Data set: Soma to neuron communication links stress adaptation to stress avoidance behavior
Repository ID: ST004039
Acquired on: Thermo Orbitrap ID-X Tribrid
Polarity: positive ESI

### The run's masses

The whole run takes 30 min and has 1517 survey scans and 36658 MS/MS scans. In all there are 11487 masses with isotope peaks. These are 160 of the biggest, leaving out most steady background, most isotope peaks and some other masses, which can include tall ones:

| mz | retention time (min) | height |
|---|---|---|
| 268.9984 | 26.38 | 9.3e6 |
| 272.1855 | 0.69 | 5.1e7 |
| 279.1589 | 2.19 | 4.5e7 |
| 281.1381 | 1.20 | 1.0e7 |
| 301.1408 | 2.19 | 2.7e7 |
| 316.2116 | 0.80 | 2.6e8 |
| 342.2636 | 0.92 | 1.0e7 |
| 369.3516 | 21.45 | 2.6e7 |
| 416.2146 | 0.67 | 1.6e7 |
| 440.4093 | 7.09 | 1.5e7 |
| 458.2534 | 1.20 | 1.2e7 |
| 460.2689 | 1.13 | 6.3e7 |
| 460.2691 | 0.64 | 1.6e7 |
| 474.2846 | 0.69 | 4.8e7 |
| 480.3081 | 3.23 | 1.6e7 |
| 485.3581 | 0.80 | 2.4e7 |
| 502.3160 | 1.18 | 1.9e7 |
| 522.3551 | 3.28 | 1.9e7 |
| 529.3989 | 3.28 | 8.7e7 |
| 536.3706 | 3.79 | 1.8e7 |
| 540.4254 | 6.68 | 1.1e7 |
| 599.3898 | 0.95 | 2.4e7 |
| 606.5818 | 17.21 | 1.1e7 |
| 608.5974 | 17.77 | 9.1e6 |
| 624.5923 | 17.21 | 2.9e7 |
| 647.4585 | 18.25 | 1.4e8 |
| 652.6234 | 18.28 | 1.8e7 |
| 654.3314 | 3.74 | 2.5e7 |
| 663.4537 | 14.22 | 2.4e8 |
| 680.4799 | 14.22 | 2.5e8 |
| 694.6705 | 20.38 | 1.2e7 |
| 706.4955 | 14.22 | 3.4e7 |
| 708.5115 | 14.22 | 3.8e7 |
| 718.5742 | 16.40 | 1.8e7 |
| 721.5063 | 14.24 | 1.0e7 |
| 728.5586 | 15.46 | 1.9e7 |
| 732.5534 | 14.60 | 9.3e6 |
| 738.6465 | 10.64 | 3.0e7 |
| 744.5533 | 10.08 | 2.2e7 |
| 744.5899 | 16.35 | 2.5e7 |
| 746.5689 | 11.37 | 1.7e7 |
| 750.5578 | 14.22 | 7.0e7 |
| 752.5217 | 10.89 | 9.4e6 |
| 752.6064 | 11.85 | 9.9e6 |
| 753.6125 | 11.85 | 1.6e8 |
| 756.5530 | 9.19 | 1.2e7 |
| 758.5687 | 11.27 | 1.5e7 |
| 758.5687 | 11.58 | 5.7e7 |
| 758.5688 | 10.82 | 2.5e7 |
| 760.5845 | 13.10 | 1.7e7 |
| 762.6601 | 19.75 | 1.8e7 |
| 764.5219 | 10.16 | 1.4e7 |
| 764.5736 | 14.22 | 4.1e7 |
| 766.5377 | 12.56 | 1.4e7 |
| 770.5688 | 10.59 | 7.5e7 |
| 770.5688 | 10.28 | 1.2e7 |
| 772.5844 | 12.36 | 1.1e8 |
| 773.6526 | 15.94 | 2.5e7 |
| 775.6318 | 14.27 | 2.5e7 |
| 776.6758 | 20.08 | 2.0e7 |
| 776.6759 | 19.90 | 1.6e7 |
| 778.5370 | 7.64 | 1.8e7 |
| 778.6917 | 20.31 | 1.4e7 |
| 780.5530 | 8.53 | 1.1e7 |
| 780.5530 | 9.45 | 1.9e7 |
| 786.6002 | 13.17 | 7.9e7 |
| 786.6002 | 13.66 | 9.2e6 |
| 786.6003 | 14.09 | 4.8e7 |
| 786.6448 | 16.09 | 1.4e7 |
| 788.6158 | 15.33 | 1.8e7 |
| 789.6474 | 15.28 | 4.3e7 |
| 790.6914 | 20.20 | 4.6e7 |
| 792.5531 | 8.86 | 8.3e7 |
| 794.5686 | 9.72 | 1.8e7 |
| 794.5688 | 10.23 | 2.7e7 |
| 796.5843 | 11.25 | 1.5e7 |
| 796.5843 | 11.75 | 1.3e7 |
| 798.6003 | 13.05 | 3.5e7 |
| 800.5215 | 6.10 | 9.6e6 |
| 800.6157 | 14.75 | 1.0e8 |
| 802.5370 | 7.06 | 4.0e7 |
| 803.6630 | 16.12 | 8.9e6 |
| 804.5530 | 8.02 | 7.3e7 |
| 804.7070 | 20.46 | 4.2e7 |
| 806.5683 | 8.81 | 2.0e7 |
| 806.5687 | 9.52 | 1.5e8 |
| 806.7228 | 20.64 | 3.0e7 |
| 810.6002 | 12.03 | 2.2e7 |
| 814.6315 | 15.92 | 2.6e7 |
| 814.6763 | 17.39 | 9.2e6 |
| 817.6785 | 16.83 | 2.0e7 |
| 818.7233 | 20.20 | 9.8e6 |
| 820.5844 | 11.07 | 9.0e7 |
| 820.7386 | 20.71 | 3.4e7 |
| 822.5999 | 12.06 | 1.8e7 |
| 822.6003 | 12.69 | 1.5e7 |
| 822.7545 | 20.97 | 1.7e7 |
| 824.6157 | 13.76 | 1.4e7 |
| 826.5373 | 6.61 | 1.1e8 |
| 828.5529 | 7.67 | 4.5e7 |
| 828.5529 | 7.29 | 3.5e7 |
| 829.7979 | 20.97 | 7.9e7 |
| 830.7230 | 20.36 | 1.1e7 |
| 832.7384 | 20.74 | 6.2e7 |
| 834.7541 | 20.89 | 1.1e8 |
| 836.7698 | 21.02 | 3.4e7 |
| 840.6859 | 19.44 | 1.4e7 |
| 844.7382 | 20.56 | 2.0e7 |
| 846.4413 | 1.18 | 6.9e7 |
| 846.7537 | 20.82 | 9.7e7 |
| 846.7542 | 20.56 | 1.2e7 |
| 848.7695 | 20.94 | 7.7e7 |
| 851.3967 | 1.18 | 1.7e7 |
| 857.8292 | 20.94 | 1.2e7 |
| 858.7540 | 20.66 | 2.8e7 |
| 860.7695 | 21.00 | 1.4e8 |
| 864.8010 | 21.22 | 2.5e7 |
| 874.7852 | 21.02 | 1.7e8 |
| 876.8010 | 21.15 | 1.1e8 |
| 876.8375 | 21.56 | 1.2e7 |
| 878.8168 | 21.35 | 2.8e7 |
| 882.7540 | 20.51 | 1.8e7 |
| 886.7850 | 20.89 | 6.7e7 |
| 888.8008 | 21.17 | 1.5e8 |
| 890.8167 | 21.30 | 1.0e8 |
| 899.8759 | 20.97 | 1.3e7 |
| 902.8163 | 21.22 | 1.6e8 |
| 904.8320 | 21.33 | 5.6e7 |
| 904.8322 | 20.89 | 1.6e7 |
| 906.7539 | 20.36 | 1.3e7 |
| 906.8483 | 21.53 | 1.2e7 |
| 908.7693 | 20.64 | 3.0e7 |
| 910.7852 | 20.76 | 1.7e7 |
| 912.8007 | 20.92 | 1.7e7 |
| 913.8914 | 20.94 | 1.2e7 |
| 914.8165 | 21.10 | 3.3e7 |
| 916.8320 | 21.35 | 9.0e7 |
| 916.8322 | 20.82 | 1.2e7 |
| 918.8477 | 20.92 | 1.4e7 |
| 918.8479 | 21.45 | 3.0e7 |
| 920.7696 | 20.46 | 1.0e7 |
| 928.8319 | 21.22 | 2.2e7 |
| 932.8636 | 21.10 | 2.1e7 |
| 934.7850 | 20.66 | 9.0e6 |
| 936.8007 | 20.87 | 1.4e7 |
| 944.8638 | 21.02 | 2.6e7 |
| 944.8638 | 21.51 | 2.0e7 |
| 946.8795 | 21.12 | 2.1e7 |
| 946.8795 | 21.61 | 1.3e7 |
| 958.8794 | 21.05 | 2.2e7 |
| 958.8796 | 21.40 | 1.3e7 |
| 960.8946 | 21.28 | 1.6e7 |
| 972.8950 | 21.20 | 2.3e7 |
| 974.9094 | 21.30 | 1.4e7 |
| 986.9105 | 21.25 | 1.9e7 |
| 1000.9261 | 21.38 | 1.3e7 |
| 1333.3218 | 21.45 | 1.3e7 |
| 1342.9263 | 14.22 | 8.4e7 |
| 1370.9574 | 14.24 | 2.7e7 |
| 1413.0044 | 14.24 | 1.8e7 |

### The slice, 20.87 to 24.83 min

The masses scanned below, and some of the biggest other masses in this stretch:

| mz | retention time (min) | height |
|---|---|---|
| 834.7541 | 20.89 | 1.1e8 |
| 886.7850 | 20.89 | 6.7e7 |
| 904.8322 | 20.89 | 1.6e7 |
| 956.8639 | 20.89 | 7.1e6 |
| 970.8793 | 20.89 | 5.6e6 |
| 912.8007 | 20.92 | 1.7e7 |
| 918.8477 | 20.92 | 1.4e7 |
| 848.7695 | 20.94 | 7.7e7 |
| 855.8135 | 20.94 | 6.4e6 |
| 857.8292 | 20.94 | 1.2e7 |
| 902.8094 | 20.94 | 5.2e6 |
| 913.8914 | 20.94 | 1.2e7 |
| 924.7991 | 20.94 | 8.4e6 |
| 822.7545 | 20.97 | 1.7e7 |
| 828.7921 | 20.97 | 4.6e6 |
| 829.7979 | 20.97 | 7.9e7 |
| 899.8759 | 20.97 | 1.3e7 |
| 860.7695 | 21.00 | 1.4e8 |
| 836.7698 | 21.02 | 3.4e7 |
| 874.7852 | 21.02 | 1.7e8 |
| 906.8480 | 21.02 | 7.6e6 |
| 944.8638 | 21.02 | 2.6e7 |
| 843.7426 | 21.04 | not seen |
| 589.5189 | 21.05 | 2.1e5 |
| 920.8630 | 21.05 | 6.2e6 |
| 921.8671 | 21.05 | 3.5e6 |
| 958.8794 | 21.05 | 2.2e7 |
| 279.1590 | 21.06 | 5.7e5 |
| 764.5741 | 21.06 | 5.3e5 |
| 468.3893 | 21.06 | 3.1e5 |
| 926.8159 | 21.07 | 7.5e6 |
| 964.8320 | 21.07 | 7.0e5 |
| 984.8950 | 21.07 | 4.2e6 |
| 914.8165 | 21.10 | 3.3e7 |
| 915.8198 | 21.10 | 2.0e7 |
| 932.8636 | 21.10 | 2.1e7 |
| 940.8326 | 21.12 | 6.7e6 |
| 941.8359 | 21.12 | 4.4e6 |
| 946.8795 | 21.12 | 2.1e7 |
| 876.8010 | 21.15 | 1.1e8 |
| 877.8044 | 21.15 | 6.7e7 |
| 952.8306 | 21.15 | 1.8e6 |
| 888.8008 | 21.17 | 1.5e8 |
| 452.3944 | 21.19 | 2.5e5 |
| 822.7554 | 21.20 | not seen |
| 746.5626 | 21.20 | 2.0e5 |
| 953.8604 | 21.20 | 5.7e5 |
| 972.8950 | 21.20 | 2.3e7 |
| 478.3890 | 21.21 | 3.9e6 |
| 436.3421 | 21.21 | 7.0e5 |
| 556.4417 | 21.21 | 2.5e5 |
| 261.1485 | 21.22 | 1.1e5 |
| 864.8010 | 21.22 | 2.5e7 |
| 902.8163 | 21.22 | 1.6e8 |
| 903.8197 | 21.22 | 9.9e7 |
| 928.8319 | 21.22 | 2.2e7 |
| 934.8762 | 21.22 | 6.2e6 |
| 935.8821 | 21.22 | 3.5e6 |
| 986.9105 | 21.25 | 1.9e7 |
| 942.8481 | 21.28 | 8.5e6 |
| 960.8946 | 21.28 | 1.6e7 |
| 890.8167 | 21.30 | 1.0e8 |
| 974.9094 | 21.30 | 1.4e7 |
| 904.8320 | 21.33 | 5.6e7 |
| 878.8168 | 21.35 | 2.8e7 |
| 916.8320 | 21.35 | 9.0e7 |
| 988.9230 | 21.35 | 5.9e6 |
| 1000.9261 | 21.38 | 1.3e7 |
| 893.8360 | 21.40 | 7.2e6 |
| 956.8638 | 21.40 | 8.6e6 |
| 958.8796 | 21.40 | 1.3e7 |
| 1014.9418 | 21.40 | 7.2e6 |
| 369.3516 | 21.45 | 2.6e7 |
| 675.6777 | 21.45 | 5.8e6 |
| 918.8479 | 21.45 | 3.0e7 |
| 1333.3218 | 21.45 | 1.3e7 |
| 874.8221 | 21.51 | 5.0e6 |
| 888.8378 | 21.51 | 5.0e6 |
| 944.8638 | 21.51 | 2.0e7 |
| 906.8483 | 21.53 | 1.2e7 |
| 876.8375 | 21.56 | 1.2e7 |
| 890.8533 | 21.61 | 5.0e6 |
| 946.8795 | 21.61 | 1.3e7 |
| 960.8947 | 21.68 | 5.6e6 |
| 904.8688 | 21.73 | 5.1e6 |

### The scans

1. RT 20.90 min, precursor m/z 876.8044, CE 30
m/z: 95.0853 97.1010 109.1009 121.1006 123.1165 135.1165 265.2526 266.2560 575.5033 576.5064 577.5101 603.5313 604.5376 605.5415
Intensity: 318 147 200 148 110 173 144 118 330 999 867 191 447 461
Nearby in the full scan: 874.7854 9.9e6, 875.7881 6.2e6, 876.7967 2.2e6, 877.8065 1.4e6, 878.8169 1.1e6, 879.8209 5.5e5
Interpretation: Composition C55H106NO6+; not identified further.

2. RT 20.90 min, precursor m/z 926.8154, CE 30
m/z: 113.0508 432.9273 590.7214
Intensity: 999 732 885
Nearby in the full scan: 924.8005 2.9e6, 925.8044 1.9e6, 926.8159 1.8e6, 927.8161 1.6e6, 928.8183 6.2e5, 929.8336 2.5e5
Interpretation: Ion formula probably C59H108NO6+. A better scan would help confirm this. Much of the strong signal is not assigned to this ion.

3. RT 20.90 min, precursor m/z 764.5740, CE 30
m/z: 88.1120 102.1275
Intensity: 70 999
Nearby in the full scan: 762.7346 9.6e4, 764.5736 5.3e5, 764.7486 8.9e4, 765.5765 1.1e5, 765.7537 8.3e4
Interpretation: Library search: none. No confident formula. Low-mass fragments fit 102.1275 C6H16N+, 88.1120 C5H14N+.

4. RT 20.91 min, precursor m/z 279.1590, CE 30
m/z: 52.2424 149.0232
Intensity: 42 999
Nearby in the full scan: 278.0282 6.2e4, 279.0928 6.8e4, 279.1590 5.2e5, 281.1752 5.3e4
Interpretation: Composition C16H23O4+; not identified further. Estimated probability 0.98. Class: Benzene and substituted derivatives. A better scan would help confirm this.
Chance of each structure for C16H22O4 [M+H]+:
- Diisobutyl phthalate, CC(C)COC(=O)c1ccccc1C(=O)OCC(C)C: 0.23
- Dibutyl phthalate, CCCCOC(=O)c1ccccc1C(=O)OCCCC: 0.07
- Octyl hydrogen phthalate, CCCCCCCCOC(=O)c1ccccc1C(=O)O: 0.07
- 2-Methyl butyl propyl phthalate, CCCOC(=O)c1ccccc1C(=O)OCC(C)CC: 0.03
- not listed: 0.60
Annotated peaks:
- 149.0232 C8H5O3+ (loss of C8H18O)

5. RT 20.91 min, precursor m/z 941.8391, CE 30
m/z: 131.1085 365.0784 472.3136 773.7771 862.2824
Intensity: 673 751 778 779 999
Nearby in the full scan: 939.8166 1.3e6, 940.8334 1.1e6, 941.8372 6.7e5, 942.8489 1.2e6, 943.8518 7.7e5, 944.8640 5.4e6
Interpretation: Ion formula probably C60H110NO6+. The selected precursor is its M+1 isotope peak.

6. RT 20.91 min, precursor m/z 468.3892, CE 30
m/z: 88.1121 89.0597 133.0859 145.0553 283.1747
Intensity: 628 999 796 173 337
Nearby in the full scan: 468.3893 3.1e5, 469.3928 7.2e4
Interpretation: Ion formula probably C24H54NO7+. Estimated probability 0.71.
Annotated peaks:
- 283.1747 C12H27O7+ (loss of C12H27N)

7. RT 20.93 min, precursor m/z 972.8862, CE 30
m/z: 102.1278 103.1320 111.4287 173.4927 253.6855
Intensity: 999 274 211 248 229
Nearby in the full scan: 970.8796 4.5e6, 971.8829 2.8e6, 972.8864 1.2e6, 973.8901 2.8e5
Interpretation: Ion formula probably C62H116NO6+. The selected precursor is its M+2 isotope peak. Estimated probability 0.84.

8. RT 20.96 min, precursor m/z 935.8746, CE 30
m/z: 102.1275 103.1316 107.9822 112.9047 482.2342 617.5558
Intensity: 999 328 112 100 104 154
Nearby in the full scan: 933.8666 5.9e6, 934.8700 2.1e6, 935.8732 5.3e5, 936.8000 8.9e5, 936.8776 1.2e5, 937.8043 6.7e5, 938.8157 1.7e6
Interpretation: Composition C58H115N2O6+; not identified further. This ion alone may not settle the call. Estimated probability 0.94.
Annotated peaks:
- 102.1275 C6H16N+

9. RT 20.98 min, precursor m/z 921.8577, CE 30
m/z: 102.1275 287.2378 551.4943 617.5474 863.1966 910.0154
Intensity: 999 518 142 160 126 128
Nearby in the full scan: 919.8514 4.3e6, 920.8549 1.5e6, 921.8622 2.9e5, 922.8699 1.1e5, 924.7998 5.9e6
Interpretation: Composition C57H113N2O6+; not identified further. This ion alone may not settle the call.

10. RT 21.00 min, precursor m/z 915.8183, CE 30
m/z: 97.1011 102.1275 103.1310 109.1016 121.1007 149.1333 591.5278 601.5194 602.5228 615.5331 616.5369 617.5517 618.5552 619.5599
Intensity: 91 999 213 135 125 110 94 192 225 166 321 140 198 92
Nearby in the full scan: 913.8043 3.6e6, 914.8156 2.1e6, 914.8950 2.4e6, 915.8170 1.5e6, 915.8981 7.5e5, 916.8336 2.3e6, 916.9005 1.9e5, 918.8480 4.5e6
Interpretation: Ion formula probably C58H108NO6+. The selected precursor is its M+1 isotope peak. Estimated probability 0.75.

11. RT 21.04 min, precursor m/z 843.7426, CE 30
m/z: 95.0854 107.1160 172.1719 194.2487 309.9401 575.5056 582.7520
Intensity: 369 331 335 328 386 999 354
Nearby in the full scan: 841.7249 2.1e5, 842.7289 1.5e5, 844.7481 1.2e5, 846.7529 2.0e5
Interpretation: Ion formula probably C52H100NaO6+. This ion alone may not settle the call.

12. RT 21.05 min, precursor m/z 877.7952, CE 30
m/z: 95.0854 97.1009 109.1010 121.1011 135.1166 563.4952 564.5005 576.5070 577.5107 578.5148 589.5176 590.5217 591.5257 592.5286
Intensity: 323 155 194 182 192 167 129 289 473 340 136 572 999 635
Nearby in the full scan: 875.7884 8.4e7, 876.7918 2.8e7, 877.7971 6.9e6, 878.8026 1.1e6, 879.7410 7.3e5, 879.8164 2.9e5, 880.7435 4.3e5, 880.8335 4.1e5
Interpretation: Composition C54H105N2O6+; not identified further. This ion alone may not settle the call. Estimated probability 0.97.
Annotated peaks:
- 95.0854 C7H11+
- 97.1009 C7H13+
- 109.1010 C8H13+
- 121.1011 C9H13+
- 135.1166 C10H15+
- 578.5148 C36H68NO4+
- 589.5176 C38H69O4+
- 592.5286 C37H70NO4+

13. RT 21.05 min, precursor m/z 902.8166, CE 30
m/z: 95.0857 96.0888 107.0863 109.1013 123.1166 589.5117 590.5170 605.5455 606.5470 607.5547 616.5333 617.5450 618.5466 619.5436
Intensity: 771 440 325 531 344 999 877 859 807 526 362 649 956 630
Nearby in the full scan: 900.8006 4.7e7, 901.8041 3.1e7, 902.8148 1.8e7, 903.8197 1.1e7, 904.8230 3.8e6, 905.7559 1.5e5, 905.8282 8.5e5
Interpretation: Composition C57H108NO6+; not identified further.

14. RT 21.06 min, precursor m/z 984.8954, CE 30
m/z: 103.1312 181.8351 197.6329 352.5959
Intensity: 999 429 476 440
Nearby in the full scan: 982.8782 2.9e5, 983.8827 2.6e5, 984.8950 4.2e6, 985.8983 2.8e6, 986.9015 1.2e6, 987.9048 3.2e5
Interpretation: Ion formula probably C63H118NO6+. A better scan would help confirm this. Much of the strong signal is not assigned to this ion.

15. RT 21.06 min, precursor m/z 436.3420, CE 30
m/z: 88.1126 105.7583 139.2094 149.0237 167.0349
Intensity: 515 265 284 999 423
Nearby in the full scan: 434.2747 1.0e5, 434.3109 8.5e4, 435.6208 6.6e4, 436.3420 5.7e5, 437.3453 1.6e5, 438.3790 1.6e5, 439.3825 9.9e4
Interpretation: Composition C26H46NO4+; not identified further. Estimated probability 0.91. Class: Benzene and substituted derivatives.
Annotated peaks:
- 149.0237 C8H5O3+

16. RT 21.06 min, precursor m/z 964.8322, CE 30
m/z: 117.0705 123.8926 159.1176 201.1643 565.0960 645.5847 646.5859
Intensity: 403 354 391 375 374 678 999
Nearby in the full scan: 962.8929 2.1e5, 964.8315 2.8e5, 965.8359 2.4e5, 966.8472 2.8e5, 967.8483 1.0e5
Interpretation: Ion formula probably C62H110NO6+.

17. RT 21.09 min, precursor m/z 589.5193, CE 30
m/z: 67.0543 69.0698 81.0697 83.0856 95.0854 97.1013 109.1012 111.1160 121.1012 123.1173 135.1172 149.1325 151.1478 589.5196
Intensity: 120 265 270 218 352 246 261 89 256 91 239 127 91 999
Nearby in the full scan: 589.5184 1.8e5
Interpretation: Composition C38H69O4+; not identified further. Estimated probability 0.99. Class: Glycerolipids.
Annotated peaks:
- 67.0543 C5H7+
- 69.0698 C5H9+
- 81.0697 C6H9+
- 83.0856 C6H11+
- 95.0854 C7H11+
- 97.1013 C7H13+
- 109.1012 C8H13+
- 111.1160 C8H15+
- 121.1012 C9H13+
- 123.1173 C9H15+
- 135.1172 C10H15+
- 149.1325 C11H17+
- 151.1478 C11H19+
- 589.5196 precursor

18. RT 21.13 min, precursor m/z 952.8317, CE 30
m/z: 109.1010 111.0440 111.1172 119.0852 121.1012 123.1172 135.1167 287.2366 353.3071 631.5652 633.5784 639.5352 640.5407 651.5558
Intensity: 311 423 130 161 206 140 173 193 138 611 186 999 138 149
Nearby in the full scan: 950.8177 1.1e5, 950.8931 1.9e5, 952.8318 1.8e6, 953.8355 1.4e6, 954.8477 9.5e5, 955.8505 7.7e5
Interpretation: Likely formula C61H106O6 ([M+NH4]+, ion C61H110NO6+). Estimated probability 1.00. Class: Glycerolipids.
Annotated peaks:
- 109.1010 C8H13+
- 111.0440 C6H7O2+
- 111.1172 C8H15+
- 119.0852 C9H11+
- 121.1012 C9H13+
- 123.1172 C9H15+
- 135.1167 C10H15+
- 287.2366 C20H31O+
- 353.3071 C25H39N+•
- 631.5652 C41H75O4+
- 639.5352 C42H71O4+
- 651.5558 C40H75O6+

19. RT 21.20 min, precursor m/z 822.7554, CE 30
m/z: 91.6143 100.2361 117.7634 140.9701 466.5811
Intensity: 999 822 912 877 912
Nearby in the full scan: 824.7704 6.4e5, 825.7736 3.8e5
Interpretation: Ion formula probably C51H100NO6+. A better scan would help confirm this. Much of the strong signal is not assigned to this ion.

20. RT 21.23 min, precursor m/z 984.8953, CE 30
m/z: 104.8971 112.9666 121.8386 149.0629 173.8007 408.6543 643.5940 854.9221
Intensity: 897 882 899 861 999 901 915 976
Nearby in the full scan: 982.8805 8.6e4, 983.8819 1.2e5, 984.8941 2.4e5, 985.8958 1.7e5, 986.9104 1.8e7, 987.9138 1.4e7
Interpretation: Ion formula probably C63H118NO6+. Much of the strong signal is not assigned to this ion.

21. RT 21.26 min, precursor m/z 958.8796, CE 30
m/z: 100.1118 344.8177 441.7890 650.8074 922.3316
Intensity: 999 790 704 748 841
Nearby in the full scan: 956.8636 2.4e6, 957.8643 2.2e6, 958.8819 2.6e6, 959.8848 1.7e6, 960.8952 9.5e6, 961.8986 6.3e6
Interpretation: Ion formula probably C61H116NO6+.

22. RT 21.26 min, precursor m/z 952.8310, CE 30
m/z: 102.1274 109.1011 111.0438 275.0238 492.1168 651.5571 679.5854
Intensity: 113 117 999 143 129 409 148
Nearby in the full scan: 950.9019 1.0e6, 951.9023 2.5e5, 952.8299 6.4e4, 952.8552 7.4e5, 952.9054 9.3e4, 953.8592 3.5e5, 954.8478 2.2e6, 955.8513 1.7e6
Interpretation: Ion formula probably C61H110NO6+. A better scan would help confirm this. Estimated probability 0.81. The spectrum may be mixed.
Annotated peaks:
- 109.1011 C8H13+
- 111.0438 C6H7O2+
- 651.5571 C43H73NO3+•
- 679.5854 C42H79O6+

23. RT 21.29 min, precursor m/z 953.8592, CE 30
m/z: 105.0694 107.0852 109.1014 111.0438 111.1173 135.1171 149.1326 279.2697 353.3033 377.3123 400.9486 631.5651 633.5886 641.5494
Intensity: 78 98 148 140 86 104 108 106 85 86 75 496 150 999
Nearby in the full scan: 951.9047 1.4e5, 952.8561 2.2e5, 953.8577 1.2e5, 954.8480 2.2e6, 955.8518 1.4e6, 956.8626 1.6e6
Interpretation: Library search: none. No confident formula. Low-mass fragments fit 149.1326 C11H17+, 135.1171 C10H15+, 111.0438 C6H7O2+, 109.1014 C8H13+, 107.0852 C8H11+, 105.0694 C8H9+.

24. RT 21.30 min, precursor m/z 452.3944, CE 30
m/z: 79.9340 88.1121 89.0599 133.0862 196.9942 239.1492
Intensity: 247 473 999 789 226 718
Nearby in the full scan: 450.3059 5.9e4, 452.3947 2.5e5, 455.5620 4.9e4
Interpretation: Ion formula probably C24H54NO6+. Estimated probability 0.80. Class: Organooxygen compounds.
Annotated peaks:
- 239.1492 C10H23O6+

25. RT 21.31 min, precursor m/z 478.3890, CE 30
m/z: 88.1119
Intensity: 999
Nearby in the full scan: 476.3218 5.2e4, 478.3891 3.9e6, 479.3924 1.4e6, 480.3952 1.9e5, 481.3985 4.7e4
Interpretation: Composition C29H52NO4+; not identified further. Estimated probability 0.92. Class: Steroids and steroid derivatives. A better scan would help confirm this.
Annotated peaks:
- 88.1119 C5H14N+

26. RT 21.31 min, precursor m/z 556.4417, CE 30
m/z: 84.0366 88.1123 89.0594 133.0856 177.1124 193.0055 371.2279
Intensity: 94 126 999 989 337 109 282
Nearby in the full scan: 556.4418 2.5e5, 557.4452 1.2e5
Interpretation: [M+NH4]+ of C28H58O9; probably Octaethylene glycol monododecyl ether, CCCCCCCCCCCCOCCOCCOCCOCCOCCOCCOCCOCCO or a near isomer. Estimated probability 0.74. Class: Organooxygen compounds.
Annotated peaks:
- 89.0594 C4H9O2+
- 133.0856 C6H13O3+
- 177.1124 C8H17O4+
- 371.2279 C16H35O9+ (loss of C12H27N)

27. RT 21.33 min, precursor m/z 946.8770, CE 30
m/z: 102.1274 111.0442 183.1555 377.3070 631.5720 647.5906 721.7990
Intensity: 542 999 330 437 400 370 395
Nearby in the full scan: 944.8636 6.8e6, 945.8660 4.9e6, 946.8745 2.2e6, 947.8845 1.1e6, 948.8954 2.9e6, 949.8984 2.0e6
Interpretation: Ion formula probably C60H116NO6+. A better scan would help confirm this. Estimated probability 0.87.
Annotated peaks:
- 111.0442 C6H7O2+
- 377.3070 C27H39N+•

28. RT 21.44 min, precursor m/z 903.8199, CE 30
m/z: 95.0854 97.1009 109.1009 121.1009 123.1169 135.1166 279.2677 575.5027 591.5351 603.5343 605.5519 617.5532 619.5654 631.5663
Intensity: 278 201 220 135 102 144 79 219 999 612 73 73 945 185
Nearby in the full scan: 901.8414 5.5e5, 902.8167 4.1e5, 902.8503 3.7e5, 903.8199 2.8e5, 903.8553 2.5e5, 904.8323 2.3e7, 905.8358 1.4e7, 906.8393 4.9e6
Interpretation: Ion formula probably C57H108NO6+.

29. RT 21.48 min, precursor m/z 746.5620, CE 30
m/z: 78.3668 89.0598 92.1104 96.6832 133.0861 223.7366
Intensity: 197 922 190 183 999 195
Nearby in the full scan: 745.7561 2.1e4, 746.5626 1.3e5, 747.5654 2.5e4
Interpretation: Likely formula C37H76O13 ([M+NH4]+, ion C37H80NO13+). Estimated probability 0.72.
Chance of each structure for C37H76O13 [M+NH4]+:
- CCCCCCCCCCCCCOCCOCCOCCOCCOCCOCCOCCOCCOCCOCCOCCOCCO: 0.18
- not listed: 0.82
Annotated peaks:
- 89.0598 C4H9O2+
- 133.0861 C6H13O3+

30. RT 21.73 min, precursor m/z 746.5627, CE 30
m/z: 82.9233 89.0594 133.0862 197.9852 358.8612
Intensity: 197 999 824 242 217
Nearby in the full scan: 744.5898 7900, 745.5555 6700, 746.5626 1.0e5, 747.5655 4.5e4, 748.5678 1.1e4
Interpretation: Ion formula probably C37H80NO13+. Estimated probability 0.63.
Chance of each structure for C37H76O13 [M+NH4]+:
- CCCCCCCCCCCCCOCCOCCOCCOCCOCCOCCOCCOCCOCCOCCOCCOCCO: 0.18
- not listed: 0.82
Annotated peaks:
- 89.0594 C4H9O2+
- 133.0862 C6H13O3+

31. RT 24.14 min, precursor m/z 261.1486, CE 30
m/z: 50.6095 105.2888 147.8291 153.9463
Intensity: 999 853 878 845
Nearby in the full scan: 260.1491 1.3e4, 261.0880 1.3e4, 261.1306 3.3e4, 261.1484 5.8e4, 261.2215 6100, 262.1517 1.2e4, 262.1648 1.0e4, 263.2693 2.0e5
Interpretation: Ion formula probably C16H21O3+. This ion alone may not settle the call. Much of the strong signal is not assigned to this ion. The spectrum may be mixed.

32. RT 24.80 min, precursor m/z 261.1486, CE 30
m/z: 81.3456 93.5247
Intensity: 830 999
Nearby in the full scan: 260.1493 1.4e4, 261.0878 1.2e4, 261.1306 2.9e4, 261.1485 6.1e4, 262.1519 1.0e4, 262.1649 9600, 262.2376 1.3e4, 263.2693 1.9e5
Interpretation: Composition C16H21O3+; not identified further. This ion alone may not settle the call. Much of the strong signal is not assigned to this ion.

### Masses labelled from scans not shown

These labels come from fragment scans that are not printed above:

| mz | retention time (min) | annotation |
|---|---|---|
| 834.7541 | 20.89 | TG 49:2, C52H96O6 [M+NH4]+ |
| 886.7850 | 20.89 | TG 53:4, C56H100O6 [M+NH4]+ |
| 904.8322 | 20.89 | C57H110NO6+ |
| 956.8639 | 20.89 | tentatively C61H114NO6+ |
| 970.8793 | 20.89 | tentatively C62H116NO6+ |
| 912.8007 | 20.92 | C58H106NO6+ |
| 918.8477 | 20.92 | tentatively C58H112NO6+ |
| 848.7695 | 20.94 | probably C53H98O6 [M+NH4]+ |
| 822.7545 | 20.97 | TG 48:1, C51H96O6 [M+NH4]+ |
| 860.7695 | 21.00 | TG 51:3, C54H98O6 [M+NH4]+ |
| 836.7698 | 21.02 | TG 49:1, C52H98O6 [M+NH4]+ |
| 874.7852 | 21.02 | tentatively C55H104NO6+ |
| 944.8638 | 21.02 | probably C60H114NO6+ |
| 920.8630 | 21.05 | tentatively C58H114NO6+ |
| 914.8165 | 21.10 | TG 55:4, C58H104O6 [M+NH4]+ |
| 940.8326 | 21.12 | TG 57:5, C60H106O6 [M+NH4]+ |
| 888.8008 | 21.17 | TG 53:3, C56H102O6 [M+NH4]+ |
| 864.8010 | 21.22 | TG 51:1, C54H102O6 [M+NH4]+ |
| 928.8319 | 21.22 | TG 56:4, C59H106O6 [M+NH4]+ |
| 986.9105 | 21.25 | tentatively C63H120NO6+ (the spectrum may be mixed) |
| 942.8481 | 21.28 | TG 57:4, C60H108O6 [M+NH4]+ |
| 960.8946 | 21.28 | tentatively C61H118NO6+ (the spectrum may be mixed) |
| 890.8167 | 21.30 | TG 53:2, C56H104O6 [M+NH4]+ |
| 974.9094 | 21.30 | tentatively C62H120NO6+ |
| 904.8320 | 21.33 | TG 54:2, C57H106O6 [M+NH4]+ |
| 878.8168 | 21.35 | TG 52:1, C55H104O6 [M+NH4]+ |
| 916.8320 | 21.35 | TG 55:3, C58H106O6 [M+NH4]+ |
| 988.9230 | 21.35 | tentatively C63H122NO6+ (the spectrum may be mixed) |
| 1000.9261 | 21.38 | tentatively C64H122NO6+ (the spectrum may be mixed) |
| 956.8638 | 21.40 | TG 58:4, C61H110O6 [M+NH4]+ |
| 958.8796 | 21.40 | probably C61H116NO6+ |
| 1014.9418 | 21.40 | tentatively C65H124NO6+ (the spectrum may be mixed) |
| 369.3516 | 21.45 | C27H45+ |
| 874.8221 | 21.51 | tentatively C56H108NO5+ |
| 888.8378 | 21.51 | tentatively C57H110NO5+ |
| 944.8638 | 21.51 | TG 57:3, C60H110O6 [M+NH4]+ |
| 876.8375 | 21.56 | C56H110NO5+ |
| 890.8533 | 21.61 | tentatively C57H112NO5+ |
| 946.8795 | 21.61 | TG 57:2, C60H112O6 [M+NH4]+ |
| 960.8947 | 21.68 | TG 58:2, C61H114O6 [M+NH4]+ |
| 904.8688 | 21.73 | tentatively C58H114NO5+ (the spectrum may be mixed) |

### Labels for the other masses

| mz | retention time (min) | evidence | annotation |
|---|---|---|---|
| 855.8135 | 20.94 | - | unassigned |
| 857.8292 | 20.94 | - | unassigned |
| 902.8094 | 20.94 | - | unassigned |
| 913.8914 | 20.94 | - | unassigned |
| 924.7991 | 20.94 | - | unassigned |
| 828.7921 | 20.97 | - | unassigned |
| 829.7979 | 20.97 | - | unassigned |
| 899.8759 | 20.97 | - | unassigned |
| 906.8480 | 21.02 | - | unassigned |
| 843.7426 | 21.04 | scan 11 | tentatively C52H100NaO6+ (not in the survey scan, so doubtful) |
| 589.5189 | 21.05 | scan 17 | C38H69O4+ |
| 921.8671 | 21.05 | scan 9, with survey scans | probably an isotope peak of 920.8630, and not the ion that its scan alone suggests |
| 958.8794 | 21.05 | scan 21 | tentatively C61H116NO6+ |
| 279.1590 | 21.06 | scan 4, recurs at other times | probably C16H23O4+ (perhaps background, or a peak's tail) |
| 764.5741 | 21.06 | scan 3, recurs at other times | unassigned (perhaps background, or a peak's tail) |
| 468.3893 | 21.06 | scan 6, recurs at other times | tentatively C24H54NO7+ (perhaps background, or a peak's tail) |
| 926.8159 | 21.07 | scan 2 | tentatively C59H108NO6+ (the spectrum may be mixed) |
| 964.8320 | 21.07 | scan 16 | tentatively C62H110NO6+ |
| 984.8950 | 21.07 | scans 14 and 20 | tentatively C63H118NO6+ (the spectrum may be mixed) |
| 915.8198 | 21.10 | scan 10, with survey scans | probably an isotope peak of 914.8165 |
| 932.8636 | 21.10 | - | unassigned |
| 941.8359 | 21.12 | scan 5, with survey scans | probably an isotope peak of 940.8326 |
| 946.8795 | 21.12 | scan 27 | tentatively C60H116NO6+ |
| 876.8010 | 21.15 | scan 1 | probably C55H106NO6+ |
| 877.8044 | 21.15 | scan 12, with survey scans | probably an isotope peak of 876.8010, and not the ion that its scan alone suggests |
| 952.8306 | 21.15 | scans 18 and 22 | probably C61H106O6 [M+NH4]+ |
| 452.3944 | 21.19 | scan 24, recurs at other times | tentatively C24H54NO6+ (perhaps background, or a peak's tail) |
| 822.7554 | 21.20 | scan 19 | tentatively C51H100NO6+ (the spectrum may be mixed) (not in the survey scan, so doubtful) |
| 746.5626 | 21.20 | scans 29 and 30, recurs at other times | probably C37H76O13 [M+NH4]+ (perhaps background, or a peak's tail) |
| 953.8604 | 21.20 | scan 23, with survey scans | probably an isotope peak of 952.8559 |
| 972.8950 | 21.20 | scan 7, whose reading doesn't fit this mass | unassigned |
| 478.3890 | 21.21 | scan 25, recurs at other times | probably C29H52NO4+ (perhaps background, or a peak's tail) |
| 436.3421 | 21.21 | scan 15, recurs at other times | C26H46NO4+ (perhaps background, or a peak's tail) |
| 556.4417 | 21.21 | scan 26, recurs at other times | likely Octaethylene glycol monododecyl ether or an isomer, C28H58O9 [M+NH4]+, usually a lab contaminant (perhaps background, or a peak's tail) |
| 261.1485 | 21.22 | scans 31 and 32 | tentatively C16H21O3+ (the spectrum may be mixed) |
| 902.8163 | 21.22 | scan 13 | probably C57H108NO6+ |
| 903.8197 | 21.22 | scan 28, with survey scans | probably an isotope peak of 902.8163 |
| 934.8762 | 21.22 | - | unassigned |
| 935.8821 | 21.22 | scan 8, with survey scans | probably an isotope peak of 934.8762, and not the ion that its scan alone suggests |
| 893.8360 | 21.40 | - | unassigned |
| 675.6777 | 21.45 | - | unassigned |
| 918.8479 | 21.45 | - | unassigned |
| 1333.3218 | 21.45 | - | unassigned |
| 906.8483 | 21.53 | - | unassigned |